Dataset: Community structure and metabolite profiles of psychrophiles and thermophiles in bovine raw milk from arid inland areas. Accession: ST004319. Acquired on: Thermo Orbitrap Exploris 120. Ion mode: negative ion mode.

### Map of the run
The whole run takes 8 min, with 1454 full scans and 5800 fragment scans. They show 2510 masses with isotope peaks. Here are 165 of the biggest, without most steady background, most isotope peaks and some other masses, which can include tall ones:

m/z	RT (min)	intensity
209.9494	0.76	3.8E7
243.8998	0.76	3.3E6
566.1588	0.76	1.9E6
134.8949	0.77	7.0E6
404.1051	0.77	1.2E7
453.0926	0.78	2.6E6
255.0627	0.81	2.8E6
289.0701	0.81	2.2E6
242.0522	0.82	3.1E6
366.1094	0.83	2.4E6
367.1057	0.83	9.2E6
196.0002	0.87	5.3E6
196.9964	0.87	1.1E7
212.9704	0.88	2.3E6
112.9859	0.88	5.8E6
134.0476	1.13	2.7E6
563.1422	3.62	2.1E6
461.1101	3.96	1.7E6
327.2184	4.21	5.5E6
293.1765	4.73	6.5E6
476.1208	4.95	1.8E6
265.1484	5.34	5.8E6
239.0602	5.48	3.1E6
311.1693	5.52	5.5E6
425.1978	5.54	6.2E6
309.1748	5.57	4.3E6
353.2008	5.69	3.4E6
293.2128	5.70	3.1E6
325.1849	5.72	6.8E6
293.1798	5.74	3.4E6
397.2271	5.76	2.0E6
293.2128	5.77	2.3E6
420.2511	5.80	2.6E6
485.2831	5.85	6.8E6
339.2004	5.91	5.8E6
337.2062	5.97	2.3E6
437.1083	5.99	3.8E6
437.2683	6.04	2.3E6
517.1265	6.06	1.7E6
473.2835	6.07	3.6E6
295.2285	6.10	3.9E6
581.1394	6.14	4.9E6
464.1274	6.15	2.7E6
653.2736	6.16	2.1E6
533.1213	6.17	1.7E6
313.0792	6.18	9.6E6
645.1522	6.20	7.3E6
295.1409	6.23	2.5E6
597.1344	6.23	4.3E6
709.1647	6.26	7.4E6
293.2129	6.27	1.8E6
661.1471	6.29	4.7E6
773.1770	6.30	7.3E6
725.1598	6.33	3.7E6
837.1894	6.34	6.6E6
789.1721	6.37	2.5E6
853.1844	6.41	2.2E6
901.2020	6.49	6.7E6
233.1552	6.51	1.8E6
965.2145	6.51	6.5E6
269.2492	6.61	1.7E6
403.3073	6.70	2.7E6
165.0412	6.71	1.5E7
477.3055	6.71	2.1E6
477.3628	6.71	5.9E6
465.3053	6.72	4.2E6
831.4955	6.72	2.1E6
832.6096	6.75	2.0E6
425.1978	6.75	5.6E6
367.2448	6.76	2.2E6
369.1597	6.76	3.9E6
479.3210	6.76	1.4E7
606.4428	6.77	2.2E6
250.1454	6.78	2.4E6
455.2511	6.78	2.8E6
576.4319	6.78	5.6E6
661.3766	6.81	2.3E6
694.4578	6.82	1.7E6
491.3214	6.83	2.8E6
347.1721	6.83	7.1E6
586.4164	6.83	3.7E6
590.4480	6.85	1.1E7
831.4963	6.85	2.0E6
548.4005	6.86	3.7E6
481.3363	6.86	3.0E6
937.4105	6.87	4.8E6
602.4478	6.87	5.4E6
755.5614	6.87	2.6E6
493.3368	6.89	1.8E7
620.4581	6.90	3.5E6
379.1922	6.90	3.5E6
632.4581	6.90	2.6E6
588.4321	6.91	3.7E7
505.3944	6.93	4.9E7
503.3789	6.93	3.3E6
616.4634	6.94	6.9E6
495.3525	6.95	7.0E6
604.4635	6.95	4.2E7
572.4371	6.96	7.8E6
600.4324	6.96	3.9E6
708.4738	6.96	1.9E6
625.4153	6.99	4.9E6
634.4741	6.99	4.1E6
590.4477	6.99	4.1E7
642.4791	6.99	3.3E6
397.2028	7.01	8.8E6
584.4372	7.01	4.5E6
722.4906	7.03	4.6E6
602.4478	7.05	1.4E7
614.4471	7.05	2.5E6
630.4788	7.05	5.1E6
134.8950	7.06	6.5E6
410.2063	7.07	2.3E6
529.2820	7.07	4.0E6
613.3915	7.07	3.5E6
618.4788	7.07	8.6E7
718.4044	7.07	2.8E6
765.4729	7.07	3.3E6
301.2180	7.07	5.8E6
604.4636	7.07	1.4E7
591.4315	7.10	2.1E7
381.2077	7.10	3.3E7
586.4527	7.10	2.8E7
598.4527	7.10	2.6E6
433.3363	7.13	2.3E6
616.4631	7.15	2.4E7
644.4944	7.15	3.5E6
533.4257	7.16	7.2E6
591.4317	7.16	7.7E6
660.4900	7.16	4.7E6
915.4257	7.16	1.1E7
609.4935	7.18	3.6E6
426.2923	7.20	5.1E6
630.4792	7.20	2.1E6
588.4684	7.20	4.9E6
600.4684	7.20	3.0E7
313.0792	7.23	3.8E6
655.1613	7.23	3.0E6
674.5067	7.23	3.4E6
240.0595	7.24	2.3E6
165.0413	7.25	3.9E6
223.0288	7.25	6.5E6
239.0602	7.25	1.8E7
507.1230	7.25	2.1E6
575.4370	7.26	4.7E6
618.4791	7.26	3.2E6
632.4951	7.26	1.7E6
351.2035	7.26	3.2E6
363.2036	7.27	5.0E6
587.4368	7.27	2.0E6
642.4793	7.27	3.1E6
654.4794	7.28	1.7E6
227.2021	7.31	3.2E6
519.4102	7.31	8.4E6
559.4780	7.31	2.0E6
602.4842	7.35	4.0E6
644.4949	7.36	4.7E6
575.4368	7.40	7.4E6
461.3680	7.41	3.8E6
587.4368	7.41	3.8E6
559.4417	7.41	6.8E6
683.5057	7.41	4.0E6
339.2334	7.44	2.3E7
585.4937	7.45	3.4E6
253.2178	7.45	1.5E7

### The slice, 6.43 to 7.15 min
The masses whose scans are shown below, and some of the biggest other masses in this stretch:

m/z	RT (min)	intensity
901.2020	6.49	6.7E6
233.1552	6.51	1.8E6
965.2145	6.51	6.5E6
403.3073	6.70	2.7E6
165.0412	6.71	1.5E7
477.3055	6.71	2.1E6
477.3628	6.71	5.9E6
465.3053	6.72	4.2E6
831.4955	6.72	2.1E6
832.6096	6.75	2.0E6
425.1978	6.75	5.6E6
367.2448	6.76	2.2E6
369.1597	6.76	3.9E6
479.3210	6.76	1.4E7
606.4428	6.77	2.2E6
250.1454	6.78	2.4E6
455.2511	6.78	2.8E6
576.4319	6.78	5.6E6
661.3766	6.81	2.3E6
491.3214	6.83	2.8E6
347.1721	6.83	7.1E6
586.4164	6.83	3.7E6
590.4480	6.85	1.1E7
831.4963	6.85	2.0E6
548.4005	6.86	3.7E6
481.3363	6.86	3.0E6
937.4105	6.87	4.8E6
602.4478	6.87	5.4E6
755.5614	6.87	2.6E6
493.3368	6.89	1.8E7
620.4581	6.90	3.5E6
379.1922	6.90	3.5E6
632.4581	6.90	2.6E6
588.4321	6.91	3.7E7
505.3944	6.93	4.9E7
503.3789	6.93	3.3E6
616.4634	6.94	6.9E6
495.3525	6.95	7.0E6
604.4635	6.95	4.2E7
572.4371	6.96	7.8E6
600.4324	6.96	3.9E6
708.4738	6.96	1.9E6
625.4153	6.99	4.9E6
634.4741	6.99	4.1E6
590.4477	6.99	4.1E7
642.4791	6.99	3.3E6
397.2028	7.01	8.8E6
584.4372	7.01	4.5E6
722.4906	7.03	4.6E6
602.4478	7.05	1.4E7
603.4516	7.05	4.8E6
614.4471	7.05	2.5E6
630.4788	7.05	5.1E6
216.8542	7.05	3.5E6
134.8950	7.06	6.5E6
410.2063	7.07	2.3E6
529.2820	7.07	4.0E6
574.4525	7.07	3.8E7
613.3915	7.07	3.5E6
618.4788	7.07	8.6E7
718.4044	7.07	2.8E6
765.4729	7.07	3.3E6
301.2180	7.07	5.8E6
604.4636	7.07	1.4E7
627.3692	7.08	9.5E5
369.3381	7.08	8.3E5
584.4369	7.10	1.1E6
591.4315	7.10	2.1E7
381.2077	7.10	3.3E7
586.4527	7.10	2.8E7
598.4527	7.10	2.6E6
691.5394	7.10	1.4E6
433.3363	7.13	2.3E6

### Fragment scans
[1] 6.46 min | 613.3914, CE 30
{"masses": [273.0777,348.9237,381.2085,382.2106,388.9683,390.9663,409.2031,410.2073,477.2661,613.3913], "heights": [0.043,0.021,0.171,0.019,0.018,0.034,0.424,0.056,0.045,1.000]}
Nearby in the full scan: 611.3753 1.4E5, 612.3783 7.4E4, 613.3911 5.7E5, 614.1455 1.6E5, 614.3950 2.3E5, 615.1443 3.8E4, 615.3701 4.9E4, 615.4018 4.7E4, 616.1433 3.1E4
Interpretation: Ion formula probably C40H53O5-. (p = 0.66).
Fragment ions: 273.0777 C15H13O5-; 381.2085 C24H29O4-; 409.2031 C25H29O5-; 477.2661 C30H37O5- (loss of C10H16); 613.3913 C40H53O5- precursor

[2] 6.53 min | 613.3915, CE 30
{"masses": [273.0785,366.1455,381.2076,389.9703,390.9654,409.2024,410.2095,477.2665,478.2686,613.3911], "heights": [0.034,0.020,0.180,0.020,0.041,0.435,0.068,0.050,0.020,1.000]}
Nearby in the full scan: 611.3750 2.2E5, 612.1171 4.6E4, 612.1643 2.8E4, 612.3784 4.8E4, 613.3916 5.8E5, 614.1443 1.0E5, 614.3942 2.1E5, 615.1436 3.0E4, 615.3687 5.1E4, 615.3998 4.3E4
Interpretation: Ion formula probably C40H53O5-. (p = 0.66).
Fragment ions: 273.0785 C15H13O5-; 381.2076 C24H29O4-; 409.2024 C25H29O5-; 410.2095 C25H30O5-•; 477.2665 C30H37O5- (loss of C10H16); 613.3911 C40H53O5- precursor

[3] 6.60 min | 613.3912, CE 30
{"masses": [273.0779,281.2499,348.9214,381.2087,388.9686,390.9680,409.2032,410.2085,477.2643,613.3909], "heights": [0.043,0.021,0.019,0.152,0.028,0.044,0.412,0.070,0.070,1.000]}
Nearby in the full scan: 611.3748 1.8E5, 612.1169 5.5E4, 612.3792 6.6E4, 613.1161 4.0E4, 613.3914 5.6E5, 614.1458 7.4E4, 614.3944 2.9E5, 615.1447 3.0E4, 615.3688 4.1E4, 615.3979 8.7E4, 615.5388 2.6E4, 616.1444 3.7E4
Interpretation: Ion formula probably C40H53O5-. (p = 0.66).
Fragment ions: 273.0779 C15H13O5-; 281.2499 C18H33O2-; 381.2087 C24H29O4-; 409.2032 C25H29O5-; 477.2643 C30H37O5- (loss of C10H16); 613.3909 C40H53O5- precursor

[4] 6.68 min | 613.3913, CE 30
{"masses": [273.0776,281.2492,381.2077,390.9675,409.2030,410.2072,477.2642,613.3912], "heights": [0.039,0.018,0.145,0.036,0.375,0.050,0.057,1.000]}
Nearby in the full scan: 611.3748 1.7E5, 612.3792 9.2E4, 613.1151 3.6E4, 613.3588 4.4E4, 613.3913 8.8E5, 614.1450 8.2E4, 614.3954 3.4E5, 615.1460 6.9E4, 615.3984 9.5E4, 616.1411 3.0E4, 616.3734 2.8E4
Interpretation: Ion formula probably C40H53O5-. (p = 0.66).
Fragment ions: 273.0776 C15H13O5-; 281.2492 C18H33O2-; 381.2077 C24H29O4-; 409.2030 C25H29O5-; 477.2642 C30H37O5- (loss of C10H16); 613.3912 C40H53O5- precursor

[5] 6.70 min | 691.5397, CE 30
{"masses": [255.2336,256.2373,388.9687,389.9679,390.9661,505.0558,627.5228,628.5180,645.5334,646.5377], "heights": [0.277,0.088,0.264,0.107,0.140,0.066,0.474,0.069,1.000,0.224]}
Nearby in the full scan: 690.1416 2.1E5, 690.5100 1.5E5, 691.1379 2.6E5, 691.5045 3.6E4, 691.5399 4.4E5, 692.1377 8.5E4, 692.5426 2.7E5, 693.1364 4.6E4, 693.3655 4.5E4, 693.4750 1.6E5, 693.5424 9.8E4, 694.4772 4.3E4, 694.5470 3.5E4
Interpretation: Likely inorganic or metal-containing ion. (p = 0.80)

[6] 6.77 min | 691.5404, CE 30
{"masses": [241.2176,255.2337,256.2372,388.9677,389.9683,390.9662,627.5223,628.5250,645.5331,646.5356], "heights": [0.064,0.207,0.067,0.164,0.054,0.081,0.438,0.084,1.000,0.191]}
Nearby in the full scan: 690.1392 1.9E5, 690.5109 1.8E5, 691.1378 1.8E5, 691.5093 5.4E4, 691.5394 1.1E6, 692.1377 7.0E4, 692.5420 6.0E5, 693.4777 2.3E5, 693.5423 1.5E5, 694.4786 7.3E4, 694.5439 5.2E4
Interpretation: Likely inorganic or metal-containing ion. (p = 0.80)

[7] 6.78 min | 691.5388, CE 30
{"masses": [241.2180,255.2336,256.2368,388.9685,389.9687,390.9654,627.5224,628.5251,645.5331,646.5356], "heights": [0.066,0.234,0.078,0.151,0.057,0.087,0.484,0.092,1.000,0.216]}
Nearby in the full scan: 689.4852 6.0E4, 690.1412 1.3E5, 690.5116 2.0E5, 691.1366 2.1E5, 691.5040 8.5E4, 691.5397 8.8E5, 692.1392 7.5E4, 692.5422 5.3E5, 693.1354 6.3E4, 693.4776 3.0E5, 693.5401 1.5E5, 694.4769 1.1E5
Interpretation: Likely inorganic or metal-containing ion. (p = 0.80)

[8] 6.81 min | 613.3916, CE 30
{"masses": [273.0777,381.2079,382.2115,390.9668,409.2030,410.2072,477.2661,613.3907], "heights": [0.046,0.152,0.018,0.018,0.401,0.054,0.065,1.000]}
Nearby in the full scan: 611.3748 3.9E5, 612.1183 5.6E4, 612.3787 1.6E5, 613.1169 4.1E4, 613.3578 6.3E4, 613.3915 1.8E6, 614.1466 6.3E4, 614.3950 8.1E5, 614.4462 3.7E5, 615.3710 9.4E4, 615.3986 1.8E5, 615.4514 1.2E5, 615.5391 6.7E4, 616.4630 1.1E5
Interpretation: Ion formula probably C40H53O5-. (p = 0.66).
Fragment ions: 273.0777 C15H13O5-; 381.2079 C24H29O4-; 409.2030 C25H29O5-; 477.2661 C30H37O5- (loss of C10H16); 613.3907 C40H53O5- precursor

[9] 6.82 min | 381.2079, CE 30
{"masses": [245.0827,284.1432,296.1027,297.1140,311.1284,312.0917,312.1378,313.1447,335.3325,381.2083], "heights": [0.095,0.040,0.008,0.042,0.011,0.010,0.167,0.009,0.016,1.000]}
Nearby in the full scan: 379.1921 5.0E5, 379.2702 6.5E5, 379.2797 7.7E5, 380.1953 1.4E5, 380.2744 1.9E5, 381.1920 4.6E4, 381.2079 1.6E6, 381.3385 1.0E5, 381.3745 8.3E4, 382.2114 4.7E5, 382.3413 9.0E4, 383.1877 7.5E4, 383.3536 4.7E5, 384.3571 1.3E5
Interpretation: Ion formula C24H29O4-; adduct and structure open. (p = 0.97).
Fragment ions: 245.0827 C14H13O4- (loss of C10H16); 284.1432 C18H20O3-•; 297.1140 C18H17O4- (loss of C6H12); 312.1378 C19H20O4-•; 313.1447 C19H21O4- (loss of C5H8); 381.2083 C24H29O4- precursor

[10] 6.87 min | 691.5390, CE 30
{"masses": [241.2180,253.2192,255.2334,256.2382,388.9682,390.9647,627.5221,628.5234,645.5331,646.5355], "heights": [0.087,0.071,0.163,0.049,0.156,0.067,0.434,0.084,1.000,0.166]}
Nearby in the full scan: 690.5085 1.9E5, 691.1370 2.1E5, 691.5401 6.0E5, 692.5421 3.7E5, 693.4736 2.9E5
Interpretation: Likely inorganic or metal-containing ion. (p = 0.80)

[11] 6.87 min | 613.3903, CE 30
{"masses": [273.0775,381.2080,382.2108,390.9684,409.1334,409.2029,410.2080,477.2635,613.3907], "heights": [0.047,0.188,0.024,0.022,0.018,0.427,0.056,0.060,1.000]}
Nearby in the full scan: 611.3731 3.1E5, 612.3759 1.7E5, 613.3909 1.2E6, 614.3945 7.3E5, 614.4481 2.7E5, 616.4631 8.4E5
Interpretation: Ion formula probably C40H53O5-. (p = 0.66).
Fragment ions: 273.0775 C15H13O5-; 381.2080 C24H29O4-; 409.2029 C25H29O5-; 613.3907 C40H53O5- precursor

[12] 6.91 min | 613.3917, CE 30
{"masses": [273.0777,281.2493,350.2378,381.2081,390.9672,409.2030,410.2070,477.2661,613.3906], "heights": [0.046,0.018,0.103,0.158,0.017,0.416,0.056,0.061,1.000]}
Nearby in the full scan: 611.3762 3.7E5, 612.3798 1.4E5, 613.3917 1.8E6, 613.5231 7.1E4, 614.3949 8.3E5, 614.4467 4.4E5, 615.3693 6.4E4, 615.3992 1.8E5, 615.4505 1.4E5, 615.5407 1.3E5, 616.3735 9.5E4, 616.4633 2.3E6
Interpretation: Ion formula probably C40H53O5-. (p = 0.66).
Fragment ions: 273.0777 C15H13O5-; 281.2493 C18H33O2-; 381.2081 C24H29O4-; 409.2030 C25H29O5-; 477.2661 C30H37O5- (loss of C10H16); 613.3906 C40H53O5- precursor

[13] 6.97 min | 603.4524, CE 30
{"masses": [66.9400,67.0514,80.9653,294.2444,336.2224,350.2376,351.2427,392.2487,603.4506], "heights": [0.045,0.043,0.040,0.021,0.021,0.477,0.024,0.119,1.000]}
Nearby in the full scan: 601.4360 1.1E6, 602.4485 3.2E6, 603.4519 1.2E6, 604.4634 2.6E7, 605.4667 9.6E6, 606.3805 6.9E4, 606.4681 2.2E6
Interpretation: Ion formula probably C33H64NO6S-. What was isolated is the M+1 isotope of that ion. (p = 0.72)

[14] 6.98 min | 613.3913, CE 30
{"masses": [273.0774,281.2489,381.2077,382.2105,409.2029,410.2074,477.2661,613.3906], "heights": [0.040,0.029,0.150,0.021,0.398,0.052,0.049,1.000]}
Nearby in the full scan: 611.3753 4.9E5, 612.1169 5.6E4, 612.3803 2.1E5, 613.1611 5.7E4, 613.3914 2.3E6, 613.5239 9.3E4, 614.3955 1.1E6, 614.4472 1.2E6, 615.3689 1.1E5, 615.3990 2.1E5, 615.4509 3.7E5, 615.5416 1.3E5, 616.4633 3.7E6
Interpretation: Ion formula probably C40H53O5-. (p = 0.66).
Fragment ions: 273.0774 C15H13O5-; 281.2489 C18H33O2-; 381.2077 C24H29O4-; 409.2029 C25H29O5-; 477.2661 C30H37O5- (loss of C10H16); 613.3906 C40H53O5- precursor

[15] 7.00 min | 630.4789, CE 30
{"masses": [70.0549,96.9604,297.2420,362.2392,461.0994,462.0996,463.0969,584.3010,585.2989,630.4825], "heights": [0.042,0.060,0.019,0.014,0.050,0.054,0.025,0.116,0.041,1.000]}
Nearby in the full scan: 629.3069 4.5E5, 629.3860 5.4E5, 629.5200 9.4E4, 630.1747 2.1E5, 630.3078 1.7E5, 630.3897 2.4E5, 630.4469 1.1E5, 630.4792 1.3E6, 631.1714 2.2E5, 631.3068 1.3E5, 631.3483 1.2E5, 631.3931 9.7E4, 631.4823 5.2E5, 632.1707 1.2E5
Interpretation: Ion formula probably C35H68NO6S-.

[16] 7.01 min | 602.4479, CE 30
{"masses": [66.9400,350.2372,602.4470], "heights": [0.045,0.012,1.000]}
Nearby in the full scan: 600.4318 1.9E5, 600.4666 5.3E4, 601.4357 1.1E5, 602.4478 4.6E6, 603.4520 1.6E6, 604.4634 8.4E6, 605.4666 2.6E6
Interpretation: Ion formula C33H64NO6S-; adduct and structure open. A better scan would help confirm this.

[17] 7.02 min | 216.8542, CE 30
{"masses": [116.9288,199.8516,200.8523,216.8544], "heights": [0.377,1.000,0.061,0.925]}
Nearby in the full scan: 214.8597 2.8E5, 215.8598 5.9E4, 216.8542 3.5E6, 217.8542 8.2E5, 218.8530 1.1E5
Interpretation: Likely inorganic or metal-containing ion. (p = 0.80)

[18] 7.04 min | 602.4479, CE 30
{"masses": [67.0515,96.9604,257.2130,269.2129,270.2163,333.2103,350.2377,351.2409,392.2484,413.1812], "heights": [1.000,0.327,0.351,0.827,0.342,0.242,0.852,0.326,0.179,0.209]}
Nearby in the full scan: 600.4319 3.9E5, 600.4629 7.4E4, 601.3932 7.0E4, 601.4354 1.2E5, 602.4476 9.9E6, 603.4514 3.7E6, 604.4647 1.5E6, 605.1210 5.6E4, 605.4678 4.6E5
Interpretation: Ion C33H64NO6S-, likely [M-H]- of C33H65NO6S; structure open. (p = 0.92).
Fragment ions: 96.9604 HO4S-; 257.2130 C15H29O3-; 269.2129 C16H29O3-; 333.2103 C17H33O4S-; 350.2377 C17H36NO4S-; 392.2484 C19H38NO5S-

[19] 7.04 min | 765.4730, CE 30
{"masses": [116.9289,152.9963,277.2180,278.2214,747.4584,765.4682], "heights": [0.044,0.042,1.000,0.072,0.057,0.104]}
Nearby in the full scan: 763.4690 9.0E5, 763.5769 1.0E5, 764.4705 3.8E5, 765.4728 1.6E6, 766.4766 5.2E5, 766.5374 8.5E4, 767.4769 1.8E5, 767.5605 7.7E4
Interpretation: PG 18:3_18:3, C42H71O10P, [M-H]-; phosphatidylglycerol (or its isomer BMP) by its class-specific fragments.
Fragment ions: 152.9963 C3H6O5P-; 277.2180 C18H29O2-; 765.4682 C42H70O10P- precursor

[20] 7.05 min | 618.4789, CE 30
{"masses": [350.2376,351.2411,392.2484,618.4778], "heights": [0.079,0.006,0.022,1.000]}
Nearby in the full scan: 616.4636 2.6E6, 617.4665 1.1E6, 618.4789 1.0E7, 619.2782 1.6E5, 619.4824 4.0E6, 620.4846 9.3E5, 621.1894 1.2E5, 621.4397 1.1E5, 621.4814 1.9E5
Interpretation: Ion C34H68NO6S-, likely [M-H]- of C34H69NO6S; structure open. (p = 0.78).
Fragment ions: 350.2376 C17H36NO4S-; 392.2484 C19H38NO5S-; 618.4778 C34H68NO6S- precursor
Ranked candidates for C34H69NO6S [M-H]-: Sulfobacin A, CC(C)CCCCCCCCCCCC(O)CC(=O)NC(CS(=O)(=O)O)C(O)CCCCCCCCCCCC(C)C 0.49; none of these 0.51

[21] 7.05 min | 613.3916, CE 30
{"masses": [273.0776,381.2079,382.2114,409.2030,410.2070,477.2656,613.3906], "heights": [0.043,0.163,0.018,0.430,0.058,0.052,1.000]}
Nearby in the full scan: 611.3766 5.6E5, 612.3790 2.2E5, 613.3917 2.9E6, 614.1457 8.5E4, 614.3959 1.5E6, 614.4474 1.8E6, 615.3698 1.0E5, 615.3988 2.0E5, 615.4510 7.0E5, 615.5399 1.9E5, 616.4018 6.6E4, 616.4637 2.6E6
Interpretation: Ion formula probably C40H53O5-. (p = 0.66).
Fragment ions: 273.0776 C15H13O5-; 381.2079 C24H29O4-; 409.2030 C25H29O5-; 477.2656 C30H37O5- (loss of C10H16); 613.3906 C40H53O5- precursor

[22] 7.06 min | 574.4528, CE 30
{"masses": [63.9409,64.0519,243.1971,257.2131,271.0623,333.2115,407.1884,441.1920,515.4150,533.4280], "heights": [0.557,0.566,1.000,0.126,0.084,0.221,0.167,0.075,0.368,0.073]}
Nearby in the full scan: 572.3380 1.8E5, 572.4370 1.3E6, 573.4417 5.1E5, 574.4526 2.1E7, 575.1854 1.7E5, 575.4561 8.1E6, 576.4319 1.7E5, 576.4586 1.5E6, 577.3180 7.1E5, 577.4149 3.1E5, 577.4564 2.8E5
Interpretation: Ion formula probably C32H64NO5S-. (p = 0.65).
Fragment ions: 243.1971 C14H27O3-; 257.2131 C15H29O3-; 333.2115 C17H33O4S-; 515.4150 C30H59O4S- (loss of C2H5NO)

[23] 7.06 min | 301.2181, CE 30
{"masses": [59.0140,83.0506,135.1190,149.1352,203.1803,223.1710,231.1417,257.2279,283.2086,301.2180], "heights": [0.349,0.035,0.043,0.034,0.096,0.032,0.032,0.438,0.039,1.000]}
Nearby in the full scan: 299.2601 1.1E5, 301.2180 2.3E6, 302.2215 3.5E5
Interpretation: Ion formula C20H29O2-; adduct and structure open. (p = 1.00).
Fragment ions: 59.0140 C2H3O2-; 83.0506 C5H7O-; 135.1190 C10H15- (loss of C10H14O2); 203.1803 C15H23- (loss of C5H6O2); 223.1710 C14H23O2- (loss of C6H6); 257.2279 C19H29- (loss of CO2); 301.2180 C20H29O2- precursor

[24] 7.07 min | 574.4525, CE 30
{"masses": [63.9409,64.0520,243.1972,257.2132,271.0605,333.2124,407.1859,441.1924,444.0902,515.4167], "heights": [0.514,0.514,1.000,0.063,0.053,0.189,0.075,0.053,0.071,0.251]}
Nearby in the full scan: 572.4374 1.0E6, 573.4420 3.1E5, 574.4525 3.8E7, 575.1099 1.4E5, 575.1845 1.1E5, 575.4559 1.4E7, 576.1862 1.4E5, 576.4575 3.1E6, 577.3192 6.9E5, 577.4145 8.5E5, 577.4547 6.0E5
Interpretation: Ion formula probably C32H64NO5S-. (p = 0.65).
Fragment ions: 243.1972 C14H27O3-; 257.2132 C15H29O3-; 333.2124 C17H33O4S-; 515.4167 C30H59O4S- (loss of C2H5NO)

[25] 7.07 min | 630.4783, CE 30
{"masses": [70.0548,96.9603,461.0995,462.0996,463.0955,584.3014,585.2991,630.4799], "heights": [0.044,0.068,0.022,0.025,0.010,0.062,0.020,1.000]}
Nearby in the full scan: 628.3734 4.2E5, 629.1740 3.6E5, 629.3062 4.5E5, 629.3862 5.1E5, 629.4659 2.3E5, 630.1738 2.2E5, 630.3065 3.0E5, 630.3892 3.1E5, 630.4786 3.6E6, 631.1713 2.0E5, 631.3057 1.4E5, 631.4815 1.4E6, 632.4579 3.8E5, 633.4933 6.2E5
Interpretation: Ion formula probably C35H68NO6S-.

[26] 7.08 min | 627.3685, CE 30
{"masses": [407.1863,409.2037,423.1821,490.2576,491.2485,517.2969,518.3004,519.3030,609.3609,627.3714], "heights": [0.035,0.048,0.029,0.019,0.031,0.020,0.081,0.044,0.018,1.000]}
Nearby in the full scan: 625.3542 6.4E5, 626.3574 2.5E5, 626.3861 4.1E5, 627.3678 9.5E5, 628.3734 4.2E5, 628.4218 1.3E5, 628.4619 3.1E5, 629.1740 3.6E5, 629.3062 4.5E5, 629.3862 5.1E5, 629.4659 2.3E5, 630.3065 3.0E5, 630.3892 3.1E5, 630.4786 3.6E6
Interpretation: Ion C40H51O6-, likely [M-H]- of C40H52O6; structure open.

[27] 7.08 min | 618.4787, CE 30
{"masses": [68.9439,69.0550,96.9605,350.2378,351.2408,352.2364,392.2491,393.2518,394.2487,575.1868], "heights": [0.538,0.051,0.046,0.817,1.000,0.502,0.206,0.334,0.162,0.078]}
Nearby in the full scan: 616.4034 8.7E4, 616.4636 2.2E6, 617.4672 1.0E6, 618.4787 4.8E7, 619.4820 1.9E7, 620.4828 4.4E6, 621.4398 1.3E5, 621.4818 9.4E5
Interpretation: Ion C34H68NO6S-, likely [M-H]- of C34H69NO6S; structure open. Much of the strong signal is not assigned to this ion.

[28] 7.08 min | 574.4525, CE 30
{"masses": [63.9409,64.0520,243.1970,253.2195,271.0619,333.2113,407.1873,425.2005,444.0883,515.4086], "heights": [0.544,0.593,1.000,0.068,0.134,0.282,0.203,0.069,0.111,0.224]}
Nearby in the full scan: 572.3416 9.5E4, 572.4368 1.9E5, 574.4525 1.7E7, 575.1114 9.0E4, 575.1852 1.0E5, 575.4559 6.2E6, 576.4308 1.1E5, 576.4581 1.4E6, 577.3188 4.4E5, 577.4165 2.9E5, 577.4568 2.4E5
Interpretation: Ion formula probably C32H64NO5S-.

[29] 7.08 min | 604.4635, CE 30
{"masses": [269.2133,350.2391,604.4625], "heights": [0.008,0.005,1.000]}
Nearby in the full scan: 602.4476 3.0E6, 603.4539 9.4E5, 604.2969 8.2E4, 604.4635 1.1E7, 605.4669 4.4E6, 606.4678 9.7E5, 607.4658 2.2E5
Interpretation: Ion formula probably C33H66NO6S-. Another ion of the same compound would help confirm this. (p = 0.83).
Fragment ions: 269.2133 C16H29O3-; 350.2391 C17H36NO4S-; 604.4625 C33H66NO6S- precursor

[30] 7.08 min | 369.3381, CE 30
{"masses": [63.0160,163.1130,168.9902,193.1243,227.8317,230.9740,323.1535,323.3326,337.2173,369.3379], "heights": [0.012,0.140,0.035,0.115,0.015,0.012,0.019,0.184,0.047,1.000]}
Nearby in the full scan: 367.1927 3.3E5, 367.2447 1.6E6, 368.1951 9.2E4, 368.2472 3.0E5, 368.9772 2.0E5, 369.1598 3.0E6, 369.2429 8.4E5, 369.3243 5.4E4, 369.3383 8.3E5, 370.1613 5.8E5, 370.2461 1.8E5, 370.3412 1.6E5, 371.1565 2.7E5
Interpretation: Ion formula C23H45O3-; adduct and structure open. (p = 0.94). Likely class: Fatty Acyls.
Fragment ions: 163.1130 C11H15O-; 323.3326 C22H43O- (loss of CH2O2); 369.3379 C23H45O3- precursor

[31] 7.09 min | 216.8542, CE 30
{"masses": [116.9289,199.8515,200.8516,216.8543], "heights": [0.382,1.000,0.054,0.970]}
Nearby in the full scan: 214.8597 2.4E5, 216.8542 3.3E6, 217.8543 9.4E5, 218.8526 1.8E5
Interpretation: Likely inorganic or metal-containing ion. (p = 0.80)

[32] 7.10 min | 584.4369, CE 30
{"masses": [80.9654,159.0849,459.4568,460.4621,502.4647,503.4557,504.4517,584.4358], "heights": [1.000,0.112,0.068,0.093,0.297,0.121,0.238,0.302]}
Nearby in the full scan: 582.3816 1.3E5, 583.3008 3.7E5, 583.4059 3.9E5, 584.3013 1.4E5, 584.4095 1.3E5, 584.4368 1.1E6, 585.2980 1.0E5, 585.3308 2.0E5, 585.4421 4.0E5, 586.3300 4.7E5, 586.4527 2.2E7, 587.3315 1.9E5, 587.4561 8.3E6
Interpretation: Ion formula C33H62NO5S-; adduct and structure open. Another ion of the same compound would help confirm this. (p = 0.92).
Fragment ions: 80.9654 HO3S-; 159.0849 C8H15OS-; 459.4568 C32H59O- (loss of CH3NO4S); 502.4647 C33H60NO2- (loss of H2O3S); 584.4358 C33H62NO5S- precursor

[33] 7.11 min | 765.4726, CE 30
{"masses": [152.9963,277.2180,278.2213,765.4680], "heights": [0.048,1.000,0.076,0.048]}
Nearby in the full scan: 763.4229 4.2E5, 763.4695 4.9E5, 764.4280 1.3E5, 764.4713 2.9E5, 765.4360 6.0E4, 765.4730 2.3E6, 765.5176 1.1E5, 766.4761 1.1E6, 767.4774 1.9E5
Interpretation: Fragments are those of a phosphatidylglycerol (or its isomer BMP). Mass fits PG 18:3_18:3, C42H71O10P, as [M-H]-. Double-bond positions are not determined.
Fragment ions: 152.9963 C3H6O5P-; 277.2180 C18H29O2-; 765.4680 C42H70O10P- precursor

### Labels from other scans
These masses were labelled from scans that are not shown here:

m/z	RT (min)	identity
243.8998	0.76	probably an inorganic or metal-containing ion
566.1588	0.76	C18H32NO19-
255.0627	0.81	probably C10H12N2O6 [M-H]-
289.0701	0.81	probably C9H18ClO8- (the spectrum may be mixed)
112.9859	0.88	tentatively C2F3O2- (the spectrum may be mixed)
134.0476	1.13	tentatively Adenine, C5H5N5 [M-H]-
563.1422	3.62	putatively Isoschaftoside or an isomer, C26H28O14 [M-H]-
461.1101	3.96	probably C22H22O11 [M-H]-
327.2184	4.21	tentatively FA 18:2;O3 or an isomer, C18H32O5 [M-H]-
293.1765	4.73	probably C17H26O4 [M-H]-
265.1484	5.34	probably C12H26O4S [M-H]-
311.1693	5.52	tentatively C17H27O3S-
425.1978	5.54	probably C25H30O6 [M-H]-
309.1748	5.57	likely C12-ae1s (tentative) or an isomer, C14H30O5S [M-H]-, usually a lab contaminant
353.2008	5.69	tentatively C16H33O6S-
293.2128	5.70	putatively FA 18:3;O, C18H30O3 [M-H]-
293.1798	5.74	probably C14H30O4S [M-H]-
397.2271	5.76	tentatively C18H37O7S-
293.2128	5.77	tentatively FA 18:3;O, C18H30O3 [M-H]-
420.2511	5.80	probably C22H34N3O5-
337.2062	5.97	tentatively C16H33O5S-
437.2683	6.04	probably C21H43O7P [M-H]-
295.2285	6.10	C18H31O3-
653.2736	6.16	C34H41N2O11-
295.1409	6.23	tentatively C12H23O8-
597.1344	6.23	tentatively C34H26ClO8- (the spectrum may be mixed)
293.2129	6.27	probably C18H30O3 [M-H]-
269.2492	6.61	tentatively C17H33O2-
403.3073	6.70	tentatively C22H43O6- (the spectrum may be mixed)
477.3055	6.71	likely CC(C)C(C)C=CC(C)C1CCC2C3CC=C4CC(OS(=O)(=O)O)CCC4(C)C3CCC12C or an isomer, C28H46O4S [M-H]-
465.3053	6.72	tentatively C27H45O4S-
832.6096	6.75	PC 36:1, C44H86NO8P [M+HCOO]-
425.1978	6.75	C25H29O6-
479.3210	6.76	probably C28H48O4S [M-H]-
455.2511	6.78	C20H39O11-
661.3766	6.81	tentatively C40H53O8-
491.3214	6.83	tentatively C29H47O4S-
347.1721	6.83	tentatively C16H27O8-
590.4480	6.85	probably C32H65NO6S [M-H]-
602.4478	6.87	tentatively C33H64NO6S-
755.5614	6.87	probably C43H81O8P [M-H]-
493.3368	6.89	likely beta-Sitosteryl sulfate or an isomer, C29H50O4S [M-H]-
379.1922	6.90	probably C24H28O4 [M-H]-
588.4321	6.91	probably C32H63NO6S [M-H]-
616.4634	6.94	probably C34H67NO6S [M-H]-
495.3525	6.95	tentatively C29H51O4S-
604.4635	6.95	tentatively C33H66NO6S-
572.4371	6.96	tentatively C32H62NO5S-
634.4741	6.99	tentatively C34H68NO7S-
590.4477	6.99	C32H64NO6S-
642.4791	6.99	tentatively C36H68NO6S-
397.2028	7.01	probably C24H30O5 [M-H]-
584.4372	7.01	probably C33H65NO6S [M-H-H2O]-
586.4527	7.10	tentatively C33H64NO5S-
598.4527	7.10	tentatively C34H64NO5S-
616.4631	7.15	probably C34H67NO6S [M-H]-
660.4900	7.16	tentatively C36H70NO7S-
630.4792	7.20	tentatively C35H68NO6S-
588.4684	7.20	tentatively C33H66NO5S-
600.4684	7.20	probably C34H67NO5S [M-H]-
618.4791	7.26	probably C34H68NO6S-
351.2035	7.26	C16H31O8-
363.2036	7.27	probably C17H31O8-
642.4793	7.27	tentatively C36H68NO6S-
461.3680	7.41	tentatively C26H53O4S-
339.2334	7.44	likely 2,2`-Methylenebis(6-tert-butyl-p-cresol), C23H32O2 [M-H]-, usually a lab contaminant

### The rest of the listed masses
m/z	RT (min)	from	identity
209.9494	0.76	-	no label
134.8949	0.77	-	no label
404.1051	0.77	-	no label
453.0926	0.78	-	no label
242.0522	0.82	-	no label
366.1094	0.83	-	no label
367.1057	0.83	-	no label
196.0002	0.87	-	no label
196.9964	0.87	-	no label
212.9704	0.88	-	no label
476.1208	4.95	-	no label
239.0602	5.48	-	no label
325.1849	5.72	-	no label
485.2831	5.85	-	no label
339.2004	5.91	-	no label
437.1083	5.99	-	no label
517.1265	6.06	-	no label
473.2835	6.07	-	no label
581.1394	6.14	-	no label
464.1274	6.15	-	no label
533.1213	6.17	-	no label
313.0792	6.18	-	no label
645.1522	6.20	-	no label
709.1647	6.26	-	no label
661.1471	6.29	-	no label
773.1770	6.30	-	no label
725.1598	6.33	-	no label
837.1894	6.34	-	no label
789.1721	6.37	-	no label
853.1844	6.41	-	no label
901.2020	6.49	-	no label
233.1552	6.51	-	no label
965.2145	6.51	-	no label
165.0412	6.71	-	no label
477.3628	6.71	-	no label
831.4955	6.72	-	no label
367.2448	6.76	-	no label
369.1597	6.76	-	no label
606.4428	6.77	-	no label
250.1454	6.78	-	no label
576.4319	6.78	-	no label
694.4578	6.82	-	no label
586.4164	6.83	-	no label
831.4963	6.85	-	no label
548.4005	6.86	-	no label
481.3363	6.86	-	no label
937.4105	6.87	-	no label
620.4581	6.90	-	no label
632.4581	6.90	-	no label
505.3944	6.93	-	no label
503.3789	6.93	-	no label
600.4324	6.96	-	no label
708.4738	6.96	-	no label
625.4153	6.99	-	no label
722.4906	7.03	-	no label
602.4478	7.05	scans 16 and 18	probably C33H65NO6S [M-H]-
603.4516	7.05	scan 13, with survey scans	probably an isotope peak of 602.4478
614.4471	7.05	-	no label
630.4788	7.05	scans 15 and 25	tentatively C35H68NO6S-
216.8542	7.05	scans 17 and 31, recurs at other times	probably an inorganic or metal-containing ion (perhaps background, or a peak's tail)
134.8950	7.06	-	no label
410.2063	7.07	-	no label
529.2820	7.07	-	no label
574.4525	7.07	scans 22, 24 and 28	tentatively C32H64NO5S-
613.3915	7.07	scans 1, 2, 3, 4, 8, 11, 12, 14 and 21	tentatively C40H53O5-
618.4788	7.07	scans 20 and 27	probably C34H69NO6S [M-H]-
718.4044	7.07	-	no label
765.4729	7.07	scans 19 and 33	PG 18:3_18:3 or its isomer BMP, C42H71O10P [M-H]-
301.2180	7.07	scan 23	C20H29O2-
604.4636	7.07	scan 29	tentatively C33H66NO6S-
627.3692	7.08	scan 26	probably C40H52O6 [M-H]-
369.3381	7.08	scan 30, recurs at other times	C23H45O3- (perhaps background, or a peak's tail)
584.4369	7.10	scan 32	probably C33H62NO5S-
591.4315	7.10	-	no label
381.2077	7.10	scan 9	C24H29O4-
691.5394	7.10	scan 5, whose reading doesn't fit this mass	no label
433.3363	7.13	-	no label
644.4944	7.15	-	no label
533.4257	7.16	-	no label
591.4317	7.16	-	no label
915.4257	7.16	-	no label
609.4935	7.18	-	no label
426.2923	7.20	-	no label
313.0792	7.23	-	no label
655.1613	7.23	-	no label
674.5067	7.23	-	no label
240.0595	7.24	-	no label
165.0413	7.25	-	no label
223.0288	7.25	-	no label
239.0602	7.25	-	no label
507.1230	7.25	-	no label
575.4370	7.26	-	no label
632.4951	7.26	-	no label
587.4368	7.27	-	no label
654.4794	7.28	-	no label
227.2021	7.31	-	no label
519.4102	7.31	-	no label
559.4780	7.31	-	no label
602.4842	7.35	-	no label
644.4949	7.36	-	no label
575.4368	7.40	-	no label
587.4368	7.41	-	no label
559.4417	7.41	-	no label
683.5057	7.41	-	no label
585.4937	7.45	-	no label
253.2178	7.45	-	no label